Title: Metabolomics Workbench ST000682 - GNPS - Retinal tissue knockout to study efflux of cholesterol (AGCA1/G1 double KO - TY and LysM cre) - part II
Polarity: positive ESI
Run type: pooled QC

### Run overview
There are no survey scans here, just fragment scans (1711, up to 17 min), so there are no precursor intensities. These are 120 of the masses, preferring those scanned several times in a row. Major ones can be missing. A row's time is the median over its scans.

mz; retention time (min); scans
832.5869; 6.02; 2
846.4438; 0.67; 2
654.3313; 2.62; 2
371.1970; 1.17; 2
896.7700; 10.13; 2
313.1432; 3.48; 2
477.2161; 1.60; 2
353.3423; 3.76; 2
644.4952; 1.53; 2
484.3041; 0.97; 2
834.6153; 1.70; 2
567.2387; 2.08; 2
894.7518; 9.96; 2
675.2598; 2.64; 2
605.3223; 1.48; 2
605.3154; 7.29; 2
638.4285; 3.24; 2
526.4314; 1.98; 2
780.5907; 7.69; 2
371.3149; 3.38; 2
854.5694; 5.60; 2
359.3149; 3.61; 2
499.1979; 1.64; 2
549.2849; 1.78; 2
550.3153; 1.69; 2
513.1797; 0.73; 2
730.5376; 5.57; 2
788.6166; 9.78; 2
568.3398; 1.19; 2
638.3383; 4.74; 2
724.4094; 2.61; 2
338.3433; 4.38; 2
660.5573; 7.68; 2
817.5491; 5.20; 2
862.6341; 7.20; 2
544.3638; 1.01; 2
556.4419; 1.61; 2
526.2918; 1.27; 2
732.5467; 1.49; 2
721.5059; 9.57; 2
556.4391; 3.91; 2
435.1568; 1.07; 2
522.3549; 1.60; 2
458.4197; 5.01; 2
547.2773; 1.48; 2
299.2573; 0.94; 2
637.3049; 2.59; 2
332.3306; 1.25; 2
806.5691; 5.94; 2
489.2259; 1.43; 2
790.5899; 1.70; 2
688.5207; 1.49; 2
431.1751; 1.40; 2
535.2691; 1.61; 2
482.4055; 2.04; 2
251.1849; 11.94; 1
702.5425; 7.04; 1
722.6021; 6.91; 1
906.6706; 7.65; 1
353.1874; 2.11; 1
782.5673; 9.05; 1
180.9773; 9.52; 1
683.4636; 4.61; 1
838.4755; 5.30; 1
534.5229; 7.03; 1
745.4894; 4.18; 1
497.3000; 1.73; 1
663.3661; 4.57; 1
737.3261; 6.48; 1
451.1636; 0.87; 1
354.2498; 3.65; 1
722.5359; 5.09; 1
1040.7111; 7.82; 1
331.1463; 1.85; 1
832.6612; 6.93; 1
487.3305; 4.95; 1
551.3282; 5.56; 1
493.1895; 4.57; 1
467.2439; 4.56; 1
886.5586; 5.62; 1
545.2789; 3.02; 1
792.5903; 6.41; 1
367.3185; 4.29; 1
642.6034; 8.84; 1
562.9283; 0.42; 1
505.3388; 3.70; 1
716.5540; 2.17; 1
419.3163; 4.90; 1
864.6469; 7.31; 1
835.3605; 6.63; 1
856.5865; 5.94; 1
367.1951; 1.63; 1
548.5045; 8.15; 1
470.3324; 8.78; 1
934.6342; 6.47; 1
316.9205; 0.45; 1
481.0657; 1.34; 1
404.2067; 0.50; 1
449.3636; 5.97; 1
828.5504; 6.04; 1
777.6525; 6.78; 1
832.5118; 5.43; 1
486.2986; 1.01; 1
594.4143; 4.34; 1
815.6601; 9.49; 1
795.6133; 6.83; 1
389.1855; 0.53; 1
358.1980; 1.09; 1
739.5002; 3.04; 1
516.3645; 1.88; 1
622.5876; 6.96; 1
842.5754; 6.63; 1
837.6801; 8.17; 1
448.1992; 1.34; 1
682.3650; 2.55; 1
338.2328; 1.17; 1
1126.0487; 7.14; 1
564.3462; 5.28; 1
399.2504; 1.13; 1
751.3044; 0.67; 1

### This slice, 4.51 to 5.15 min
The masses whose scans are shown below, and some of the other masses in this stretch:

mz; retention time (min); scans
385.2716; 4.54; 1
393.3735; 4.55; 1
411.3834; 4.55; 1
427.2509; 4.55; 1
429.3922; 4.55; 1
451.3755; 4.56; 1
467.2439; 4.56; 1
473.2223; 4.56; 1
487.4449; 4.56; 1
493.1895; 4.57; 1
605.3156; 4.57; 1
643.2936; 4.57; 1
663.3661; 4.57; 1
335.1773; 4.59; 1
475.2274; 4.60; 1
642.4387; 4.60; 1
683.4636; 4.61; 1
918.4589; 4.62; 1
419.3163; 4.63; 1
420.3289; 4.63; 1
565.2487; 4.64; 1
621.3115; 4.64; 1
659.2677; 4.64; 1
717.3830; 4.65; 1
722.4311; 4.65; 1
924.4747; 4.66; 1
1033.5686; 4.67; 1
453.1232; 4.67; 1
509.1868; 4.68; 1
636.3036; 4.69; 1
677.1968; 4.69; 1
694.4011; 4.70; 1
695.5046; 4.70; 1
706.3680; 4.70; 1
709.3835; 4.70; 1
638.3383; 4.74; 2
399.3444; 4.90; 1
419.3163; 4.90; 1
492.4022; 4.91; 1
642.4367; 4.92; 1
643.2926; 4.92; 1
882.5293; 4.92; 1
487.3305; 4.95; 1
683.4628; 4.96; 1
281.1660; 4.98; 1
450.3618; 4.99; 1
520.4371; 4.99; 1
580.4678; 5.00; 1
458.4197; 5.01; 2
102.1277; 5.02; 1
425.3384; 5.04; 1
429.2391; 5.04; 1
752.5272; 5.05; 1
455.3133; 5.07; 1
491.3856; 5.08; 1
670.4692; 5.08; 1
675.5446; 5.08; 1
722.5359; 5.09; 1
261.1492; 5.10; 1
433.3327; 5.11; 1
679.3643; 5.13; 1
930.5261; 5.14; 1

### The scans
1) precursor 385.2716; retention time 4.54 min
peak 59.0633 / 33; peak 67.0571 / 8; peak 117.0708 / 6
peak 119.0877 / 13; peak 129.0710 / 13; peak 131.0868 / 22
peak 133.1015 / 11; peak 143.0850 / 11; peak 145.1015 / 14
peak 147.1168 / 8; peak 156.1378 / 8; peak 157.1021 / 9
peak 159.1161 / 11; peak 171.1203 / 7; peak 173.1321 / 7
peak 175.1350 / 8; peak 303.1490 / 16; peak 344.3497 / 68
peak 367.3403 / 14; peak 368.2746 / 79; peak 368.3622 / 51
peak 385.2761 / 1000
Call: Ion formula probably C25H37O3+. A better scan would help confirm this.

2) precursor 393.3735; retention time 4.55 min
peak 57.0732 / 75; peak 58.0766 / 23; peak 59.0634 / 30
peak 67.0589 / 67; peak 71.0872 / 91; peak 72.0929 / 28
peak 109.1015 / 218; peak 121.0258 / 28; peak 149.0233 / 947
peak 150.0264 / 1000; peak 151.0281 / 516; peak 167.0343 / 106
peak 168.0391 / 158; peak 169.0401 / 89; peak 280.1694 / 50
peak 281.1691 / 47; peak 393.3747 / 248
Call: The ion is C26H49O2+. Another ion of the same compound would help confirm this. Much of the strong signal is not assigned to this ion.

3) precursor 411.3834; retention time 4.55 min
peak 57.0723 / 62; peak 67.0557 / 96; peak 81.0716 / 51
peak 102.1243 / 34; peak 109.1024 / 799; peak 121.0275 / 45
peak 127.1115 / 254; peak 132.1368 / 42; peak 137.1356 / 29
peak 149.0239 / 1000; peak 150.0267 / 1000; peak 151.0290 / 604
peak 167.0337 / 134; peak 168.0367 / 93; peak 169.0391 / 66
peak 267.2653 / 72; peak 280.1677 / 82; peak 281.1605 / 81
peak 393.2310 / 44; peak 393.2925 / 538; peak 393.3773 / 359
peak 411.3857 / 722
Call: C26H51O3+; most likely C26H50O3 as [M+H]+. No structure assigned.

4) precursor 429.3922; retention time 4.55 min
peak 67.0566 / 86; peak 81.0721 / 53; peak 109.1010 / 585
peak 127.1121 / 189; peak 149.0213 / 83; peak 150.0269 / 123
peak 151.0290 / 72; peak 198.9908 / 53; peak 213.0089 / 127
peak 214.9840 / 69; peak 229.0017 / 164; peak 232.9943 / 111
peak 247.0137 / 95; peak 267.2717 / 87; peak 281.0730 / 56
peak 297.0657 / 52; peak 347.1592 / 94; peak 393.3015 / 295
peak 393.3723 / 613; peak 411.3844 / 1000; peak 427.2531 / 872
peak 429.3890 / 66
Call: C26H53O4+; most likely C26H52O4 as [M+H]+. No structure assigned.
Fragment ions: m/z 411.3844 C26H51O3+; m/z 393.3723 C26H49O2+; m/z 127.1121 C8H15O+; m/z 109.1010 C8H13+

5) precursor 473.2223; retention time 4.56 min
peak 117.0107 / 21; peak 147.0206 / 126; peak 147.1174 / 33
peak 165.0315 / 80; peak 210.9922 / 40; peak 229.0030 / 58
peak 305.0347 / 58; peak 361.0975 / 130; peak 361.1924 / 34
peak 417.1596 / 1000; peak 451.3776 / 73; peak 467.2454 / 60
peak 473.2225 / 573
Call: Mass differences fit C4H8 to 417.1596. Formula candidates: C23H39O6P2+, score 0.14. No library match.

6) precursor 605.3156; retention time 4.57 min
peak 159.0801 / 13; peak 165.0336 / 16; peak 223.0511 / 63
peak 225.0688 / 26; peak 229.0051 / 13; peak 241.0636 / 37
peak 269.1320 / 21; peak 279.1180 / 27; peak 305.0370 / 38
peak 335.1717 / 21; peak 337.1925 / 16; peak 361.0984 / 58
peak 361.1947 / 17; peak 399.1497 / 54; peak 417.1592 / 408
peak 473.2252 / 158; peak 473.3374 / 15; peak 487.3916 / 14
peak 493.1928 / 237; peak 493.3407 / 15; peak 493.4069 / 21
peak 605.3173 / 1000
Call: C33H51O6P2+; most likely C33H50O6P2 as [M+H]+. No structure assigned.
Fragment ions: m/z 605.3173 C33H51O6P2+ (precursor); m/z 493.1928 C25H35O6P2+; m/z 417.1592 C19H31O6P2+; m/z 399.1497 C19H29O5P2+; m/z 361.1947 C21H30O3P+; m/z 361.0984 C15H23O6P2+; m/z 279.1180 C22H15+

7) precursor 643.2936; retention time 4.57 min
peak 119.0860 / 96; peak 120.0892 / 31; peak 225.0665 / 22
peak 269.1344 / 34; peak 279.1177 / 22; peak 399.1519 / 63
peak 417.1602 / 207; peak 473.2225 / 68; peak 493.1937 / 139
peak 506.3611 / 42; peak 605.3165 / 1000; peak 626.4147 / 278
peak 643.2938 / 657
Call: Ion formula probably C33H50NaO7P2+. A better scan would help confirm this. Much of the strong signal is not assigned to this ion.

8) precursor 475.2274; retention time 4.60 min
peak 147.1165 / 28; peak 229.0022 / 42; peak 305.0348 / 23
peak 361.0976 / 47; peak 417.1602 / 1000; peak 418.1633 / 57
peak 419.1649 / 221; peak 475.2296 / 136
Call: Mass differences fit C4H8 to 419.1649. Formula candidates: C25H35N2O5S+, score 0.12. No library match.

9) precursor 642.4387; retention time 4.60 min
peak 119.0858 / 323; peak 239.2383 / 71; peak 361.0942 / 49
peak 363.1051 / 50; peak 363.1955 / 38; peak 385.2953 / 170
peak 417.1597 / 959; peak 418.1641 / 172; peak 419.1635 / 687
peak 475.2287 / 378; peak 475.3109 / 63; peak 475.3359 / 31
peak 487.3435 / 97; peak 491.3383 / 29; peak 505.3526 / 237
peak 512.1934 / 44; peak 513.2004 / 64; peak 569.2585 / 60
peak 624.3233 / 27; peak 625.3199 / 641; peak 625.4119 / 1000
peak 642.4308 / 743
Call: Mass differences fit NH3 to 625.4119. Low-mass fragments fit 119.0858 C9H11+. Formula: undetermined. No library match.

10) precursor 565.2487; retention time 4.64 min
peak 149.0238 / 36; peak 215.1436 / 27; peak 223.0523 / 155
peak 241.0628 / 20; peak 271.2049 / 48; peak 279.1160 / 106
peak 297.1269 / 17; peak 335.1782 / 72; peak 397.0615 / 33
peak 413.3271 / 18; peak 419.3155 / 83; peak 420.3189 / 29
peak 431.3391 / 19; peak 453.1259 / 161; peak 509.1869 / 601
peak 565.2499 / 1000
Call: Ion formula probably C29H43O7P2+.
Fragment ions: m/z 565.2499 C29H43O7P2+ (precursor); m/z 509.1869 C25H35O7P2+; m/z 453.1259 C21H27O7P2+; m/z 419.3155 C26H43O4+; m/z 397.0615 C17H19O7P2+; m/z 271.2049 C19H27O+; m/z 223.0523 C11H12O3P+; m/z 215.1436 C15H19O+; m/z 149.0238 C8H5O3+

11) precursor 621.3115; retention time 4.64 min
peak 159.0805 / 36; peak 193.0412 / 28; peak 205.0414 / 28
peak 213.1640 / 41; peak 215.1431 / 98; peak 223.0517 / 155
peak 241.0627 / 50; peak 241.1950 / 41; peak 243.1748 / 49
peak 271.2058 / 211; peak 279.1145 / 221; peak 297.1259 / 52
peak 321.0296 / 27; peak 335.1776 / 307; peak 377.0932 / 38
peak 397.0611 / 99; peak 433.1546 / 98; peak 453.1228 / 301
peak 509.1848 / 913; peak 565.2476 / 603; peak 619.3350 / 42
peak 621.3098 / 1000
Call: C33H51O7P2+; most likely C33H50O7P2 as [M+H]+. No structure assigned. Class: Benzene and substituted derivatives.
Fragment ions: m/z 621.3098 C33H51O7P2+ (precursor); m/z 565.2476 C29H43O7P2+; m/z 509.1848 C25H35O7P2+; m/z 453.1228 C21H27O7P2+; m/z 433.1546 C19H31O7P2+; m/z 397.0611 C17H19O7P2+; m/z 377.0932 C15H23O7P2+; m/z 279.1145 C15H20O3P+; m/z 271.2058 C19H27O+; m/z 243.1748 C17H23O+; m/z 241.1950 C18H25+; m/z 241.0627 C11H14O4P+; m/z 223.0517 C11H12O3P+; m/z 215.1431 C15H19O+; m/z 213.1640 C16H21+

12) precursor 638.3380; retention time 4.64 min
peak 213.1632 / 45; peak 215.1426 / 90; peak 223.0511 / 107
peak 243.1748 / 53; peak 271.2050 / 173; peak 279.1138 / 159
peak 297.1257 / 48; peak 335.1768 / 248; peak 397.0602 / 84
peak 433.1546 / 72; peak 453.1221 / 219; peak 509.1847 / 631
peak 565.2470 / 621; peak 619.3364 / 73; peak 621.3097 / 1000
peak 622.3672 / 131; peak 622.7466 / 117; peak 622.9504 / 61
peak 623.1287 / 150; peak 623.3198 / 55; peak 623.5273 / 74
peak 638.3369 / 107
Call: Ion formula probably C33H54NO7P2+.
Fragment ions: m/z 638.3369 C33H54NO7P2+ (precursor); m/z 621.3097 C33H51O7P2+; m/z 565.2470 C29H43O7P2+; m/z 509.1847 C25H35O7P2+; m/z 453.1221 C21H27O7P2+; m/z 433.1546 C19H31O7P2+; m/z 397.0602 C17H19O7P2+; m/z 271.2050 C19H27O+; m/z 243.1748 C17H23O+; m/z 215.1426 C15H19O+; m/z 213.1632 C16H21+
Chance of each structure for C33H50O7P2 [M+NH4]+: CC(C)(C)c1ccc(OP2OCC3(CO2)COP(=O)(Oc2ccc(C(C)(C)C)cc2C(C)(C)C)OC3)c(C(C)(C)C)c1, p=0.39; none of these, p=0.61

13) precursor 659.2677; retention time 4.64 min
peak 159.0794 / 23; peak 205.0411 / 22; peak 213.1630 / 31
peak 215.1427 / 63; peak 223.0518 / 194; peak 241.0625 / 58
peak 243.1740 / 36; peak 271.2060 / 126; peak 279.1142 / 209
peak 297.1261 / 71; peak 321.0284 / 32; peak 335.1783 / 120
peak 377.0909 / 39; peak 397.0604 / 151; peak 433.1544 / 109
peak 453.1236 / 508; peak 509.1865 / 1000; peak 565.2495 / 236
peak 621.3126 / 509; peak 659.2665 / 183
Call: Elutes with scan 11, and together they fit one molecule, C33H50O7P2, as [M+H]+ there and [M+K]+ here. So this ion is probably C33H50KO7P2+.

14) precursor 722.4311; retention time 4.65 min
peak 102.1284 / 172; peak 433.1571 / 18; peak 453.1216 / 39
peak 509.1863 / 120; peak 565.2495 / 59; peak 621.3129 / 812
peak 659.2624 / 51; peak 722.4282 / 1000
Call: Low-mass fragments fit 102.1284 C6H16N+. Formula candidates: C35H64NO14+, score 0.15. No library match.

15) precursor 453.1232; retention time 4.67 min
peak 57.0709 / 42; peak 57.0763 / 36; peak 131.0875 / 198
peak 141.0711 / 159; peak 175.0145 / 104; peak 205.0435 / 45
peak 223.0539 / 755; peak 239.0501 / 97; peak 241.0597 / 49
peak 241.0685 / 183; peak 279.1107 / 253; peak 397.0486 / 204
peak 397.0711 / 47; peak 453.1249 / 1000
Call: Low-mass fragments fit 141.0711 C11H9+, 57.0709 C4H9+. Formula: undetermined. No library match.

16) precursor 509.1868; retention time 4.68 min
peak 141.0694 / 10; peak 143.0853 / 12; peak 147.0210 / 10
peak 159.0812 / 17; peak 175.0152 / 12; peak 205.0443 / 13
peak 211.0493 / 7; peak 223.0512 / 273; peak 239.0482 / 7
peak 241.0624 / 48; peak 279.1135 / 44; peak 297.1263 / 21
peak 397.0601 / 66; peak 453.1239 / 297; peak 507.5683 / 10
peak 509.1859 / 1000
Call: Likely metal adduct ion.

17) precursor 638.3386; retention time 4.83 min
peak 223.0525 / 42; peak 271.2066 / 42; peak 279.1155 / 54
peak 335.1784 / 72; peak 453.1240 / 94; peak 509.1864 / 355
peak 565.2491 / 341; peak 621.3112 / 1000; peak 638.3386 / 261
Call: Ion formula probably C33H54NO7P2+.
Fragment ions: m/z 638.3386 C33H54NO7P2+ (precursor); m/z 621.3112 C33H51O7P2+; m/z 565.2491 C29H43O7P2+; m/z 509.1864 C25H35O7P2+; m/z 453.1240 C21H27O7P2+; m/z 271.2066 C19H27O+; m/z 223.0525 C11H12O3P+
Chance of each structure for C33H50O7P2 [M+NH4]+: CC(C)(C)c1ccc(OP2OCC3(CO2)COP(=O)(Oc2ccc(C(C)(C)C)cc2C(C)(C)C)OC3)c(C(C)(C)C)c1, p=0.39; none of these, p=0.61

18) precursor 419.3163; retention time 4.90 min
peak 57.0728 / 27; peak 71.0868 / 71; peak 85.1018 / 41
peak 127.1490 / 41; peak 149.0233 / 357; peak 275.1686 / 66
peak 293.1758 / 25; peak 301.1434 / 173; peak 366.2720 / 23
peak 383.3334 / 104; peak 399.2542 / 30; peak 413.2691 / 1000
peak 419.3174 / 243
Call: The ion is C26H43O4+. A better scan would help confirm this. Much of the strong signal is not assigned to this ion.

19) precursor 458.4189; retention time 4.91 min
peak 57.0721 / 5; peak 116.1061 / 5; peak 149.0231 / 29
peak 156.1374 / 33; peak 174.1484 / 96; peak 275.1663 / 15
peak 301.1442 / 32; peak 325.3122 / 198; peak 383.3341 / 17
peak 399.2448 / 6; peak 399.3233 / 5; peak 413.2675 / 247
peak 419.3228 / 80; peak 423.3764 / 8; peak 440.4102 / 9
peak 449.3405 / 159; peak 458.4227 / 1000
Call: Ion formula probably C27H56NO4+.

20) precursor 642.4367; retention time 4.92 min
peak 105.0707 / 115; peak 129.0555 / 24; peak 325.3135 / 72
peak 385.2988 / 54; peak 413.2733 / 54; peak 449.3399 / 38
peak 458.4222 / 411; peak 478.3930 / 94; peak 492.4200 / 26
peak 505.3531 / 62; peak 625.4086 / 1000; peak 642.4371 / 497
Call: Mass differences fit NH3 to 625.4086. Low-mass fragments fit 105.0707 C8H9+. Formula: undetermined. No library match.

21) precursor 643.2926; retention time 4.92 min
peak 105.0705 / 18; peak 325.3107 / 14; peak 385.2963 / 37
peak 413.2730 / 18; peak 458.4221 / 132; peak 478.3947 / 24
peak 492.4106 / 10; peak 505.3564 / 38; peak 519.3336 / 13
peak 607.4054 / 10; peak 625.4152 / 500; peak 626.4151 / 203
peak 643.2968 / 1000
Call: Ion formula probably C33H50NaO7P2+. Another ion of the same compound would help confirm this.

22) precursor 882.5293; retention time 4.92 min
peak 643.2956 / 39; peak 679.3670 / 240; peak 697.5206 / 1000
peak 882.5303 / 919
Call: Fragments are those of a phosphatidylserine. Mass fits PS 44:11, C50H76NO10P, as [M+H]+.
Fragment ions: m/z 882.5303 C50H77NO10P+ (precursor); m/z 679.3670 C39H54NO7P+•

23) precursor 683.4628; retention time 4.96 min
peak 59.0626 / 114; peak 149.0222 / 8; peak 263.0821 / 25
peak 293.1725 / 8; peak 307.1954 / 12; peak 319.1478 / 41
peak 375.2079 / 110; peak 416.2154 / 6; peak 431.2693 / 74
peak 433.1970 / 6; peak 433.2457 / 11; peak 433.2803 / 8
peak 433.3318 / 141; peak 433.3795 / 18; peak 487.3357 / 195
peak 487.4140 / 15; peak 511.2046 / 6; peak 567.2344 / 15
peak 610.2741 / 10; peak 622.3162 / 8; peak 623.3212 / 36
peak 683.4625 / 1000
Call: Ion formula probably C36H69NaO8P+. Another ion of the same compound would help confirm this.

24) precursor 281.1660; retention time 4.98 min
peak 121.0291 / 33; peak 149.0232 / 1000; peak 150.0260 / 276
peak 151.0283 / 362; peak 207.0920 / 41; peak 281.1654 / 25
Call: Ion formula probably C16H23O4+. What was isolated is the M+2 isotope of that ion.

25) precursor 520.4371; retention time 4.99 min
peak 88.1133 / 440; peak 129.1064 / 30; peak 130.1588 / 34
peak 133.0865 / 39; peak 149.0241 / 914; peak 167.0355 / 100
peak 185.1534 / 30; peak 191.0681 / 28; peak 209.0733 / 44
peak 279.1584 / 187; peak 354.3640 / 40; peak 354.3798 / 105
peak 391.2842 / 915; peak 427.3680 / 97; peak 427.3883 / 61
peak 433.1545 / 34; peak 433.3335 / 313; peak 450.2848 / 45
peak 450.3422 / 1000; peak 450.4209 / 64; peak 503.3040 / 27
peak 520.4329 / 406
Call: Ion formula probably C32H58NO4+. A better scan would help confirm this.
Fragment ions: m/z 520.4329 C32H58NO4+ (precursor); m/z 433.3335 C27H45O4+; m/z 391.2842 C24H39O4+; m/z 279.1584 C16H23O4+; m/z 149.0241 C8H5O3+

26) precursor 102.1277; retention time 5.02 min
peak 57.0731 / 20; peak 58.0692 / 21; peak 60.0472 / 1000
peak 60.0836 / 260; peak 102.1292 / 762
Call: Ion formula probably C6H16N+. Much of the strong signal is not assigned to this ion.

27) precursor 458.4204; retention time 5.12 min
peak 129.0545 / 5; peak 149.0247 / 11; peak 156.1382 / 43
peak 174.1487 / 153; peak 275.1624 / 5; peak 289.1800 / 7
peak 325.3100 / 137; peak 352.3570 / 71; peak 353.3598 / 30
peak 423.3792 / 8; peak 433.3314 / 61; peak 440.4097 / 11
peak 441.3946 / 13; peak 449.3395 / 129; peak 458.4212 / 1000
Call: C27H56NO4+; most likely C27H55NO4 as [M+H]+. No structure assigned. Class: Fatty Acyls. A better scan would help confirm this.
Fragment ions: m/z 458.4212 C27H56NO4+ (precursor); m/z 441.3946 C27H53O4+; m/z 440.4097 C27H54NO3+; m/z 352.3570 C23H46NO+; m/z 325.3100 C21H41O2+; m/z 174.1487 C9H20NO2+; m/z 156.1382 C9H18NO+

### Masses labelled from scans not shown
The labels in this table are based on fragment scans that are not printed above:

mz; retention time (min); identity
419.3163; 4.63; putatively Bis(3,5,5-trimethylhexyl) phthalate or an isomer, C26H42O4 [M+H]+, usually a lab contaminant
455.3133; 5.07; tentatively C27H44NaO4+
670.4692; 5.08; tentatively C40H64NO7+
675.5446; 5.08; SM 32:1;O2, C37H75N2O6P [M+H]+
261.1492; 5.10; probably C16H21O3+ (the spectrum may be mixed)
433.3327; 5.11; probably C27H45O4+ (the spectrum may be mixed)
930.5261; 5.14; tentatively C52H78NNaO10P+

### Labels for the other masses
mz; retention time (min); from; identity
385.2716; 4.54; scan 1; tentatively C25H37O3+
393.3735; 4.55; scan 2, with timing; probably [M+H-2H2O]+ of the molecule that gives 429.3922 (C26H52O4)
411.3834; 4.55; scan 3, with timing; probably [M+H-H2O]+ of the molecule that gives 429.3922 (C26H52O4)
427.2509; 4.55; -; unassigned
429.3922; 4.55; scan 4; probably C26H52O4 [M+H]+
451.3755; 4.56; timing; probably [M+Na]+ of the molecule that gives 429.3922 (C26H52O4)
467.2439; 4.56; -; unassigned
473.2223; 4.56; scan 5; unassigned
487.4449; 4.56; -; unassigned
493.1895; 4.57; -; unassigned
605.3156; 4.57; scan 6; probably C33H50O6P2 [M+H]+
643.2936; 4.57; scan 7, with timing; probably [M+Na]+ of the molecule that gives 621.3115 (C33H50O7P2)
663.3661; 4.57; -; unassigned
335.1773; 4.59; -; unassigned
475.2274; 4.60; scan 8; unassigned
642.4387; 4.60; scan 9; unassigned
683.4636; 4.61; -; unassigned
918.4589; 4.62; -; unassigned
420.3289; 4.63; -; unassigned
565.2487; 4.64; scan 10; tentatively C29H43O7P2+
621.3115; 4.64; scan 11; probably C33H50O7P2 [M+H]+
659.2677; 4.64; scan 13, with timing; probably [M+K]+ of the molecule that gives 621.3115 (C33H50O7P2)
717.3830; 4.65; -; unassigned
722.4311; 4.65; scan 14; unassigned
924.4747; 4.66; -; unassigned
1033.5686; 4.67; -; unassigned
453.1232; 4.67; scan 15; unassigned
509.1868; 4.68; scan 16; probably a metal adduct ion
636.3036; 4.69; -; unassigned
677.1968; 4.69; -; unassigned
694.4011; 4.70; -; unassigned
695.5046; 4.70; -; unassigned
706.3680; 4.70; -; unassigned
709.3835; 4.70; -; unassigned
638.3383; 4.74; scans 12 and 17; tentatively C33H54NO7P2+
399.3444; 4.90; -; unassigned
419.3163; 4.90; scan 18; probably C26H43O4+ (the spectrum may be mixed)
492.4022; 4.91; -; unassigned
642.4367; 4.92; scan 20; unassigned
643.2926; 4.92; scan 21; tentatively C33H50NaO7P2+
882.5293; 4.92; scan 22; PS 44:11, C50H76NO10P [M+H]+
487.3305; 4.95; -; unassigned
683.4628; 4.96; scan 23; tentatively C36H69NaO8P+
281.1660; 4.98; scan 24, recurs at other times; perhaps an isotope peak of C16H23O4+ (perhaps background, or a peak's tail)
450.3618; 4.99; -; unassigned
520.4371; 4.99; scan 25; tentatively C32H58NO4+
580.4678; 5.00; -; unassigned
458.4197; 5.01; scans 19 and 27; probably C27H55NO4 [M+H]+
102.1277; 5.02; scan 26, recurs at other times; tentatively C6H16N+ (the spectrum may be mixed) (perhaps background, or a peak's tail)
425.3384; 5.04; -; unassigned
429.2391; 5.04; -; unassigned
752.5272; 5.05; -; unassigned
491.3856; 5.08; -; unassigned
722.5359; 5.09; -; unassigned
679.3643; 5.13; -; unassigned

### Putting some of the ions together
- At 4.55 min, 4 masses probably come from one molecule, C26H52O4: 429.3922 [M+H]+, 451.3755 [M+Na]+, 411.3834 [M+H-H2O]+ and 393.3735 [M+H-2H2O]+.
- At 4.64 min, 3 masses probably come from one molecule, C33H50O7P2: 621.3115 [M+H]+, 643.2936 [M+Na]+ and 659.2677 [M+K]+.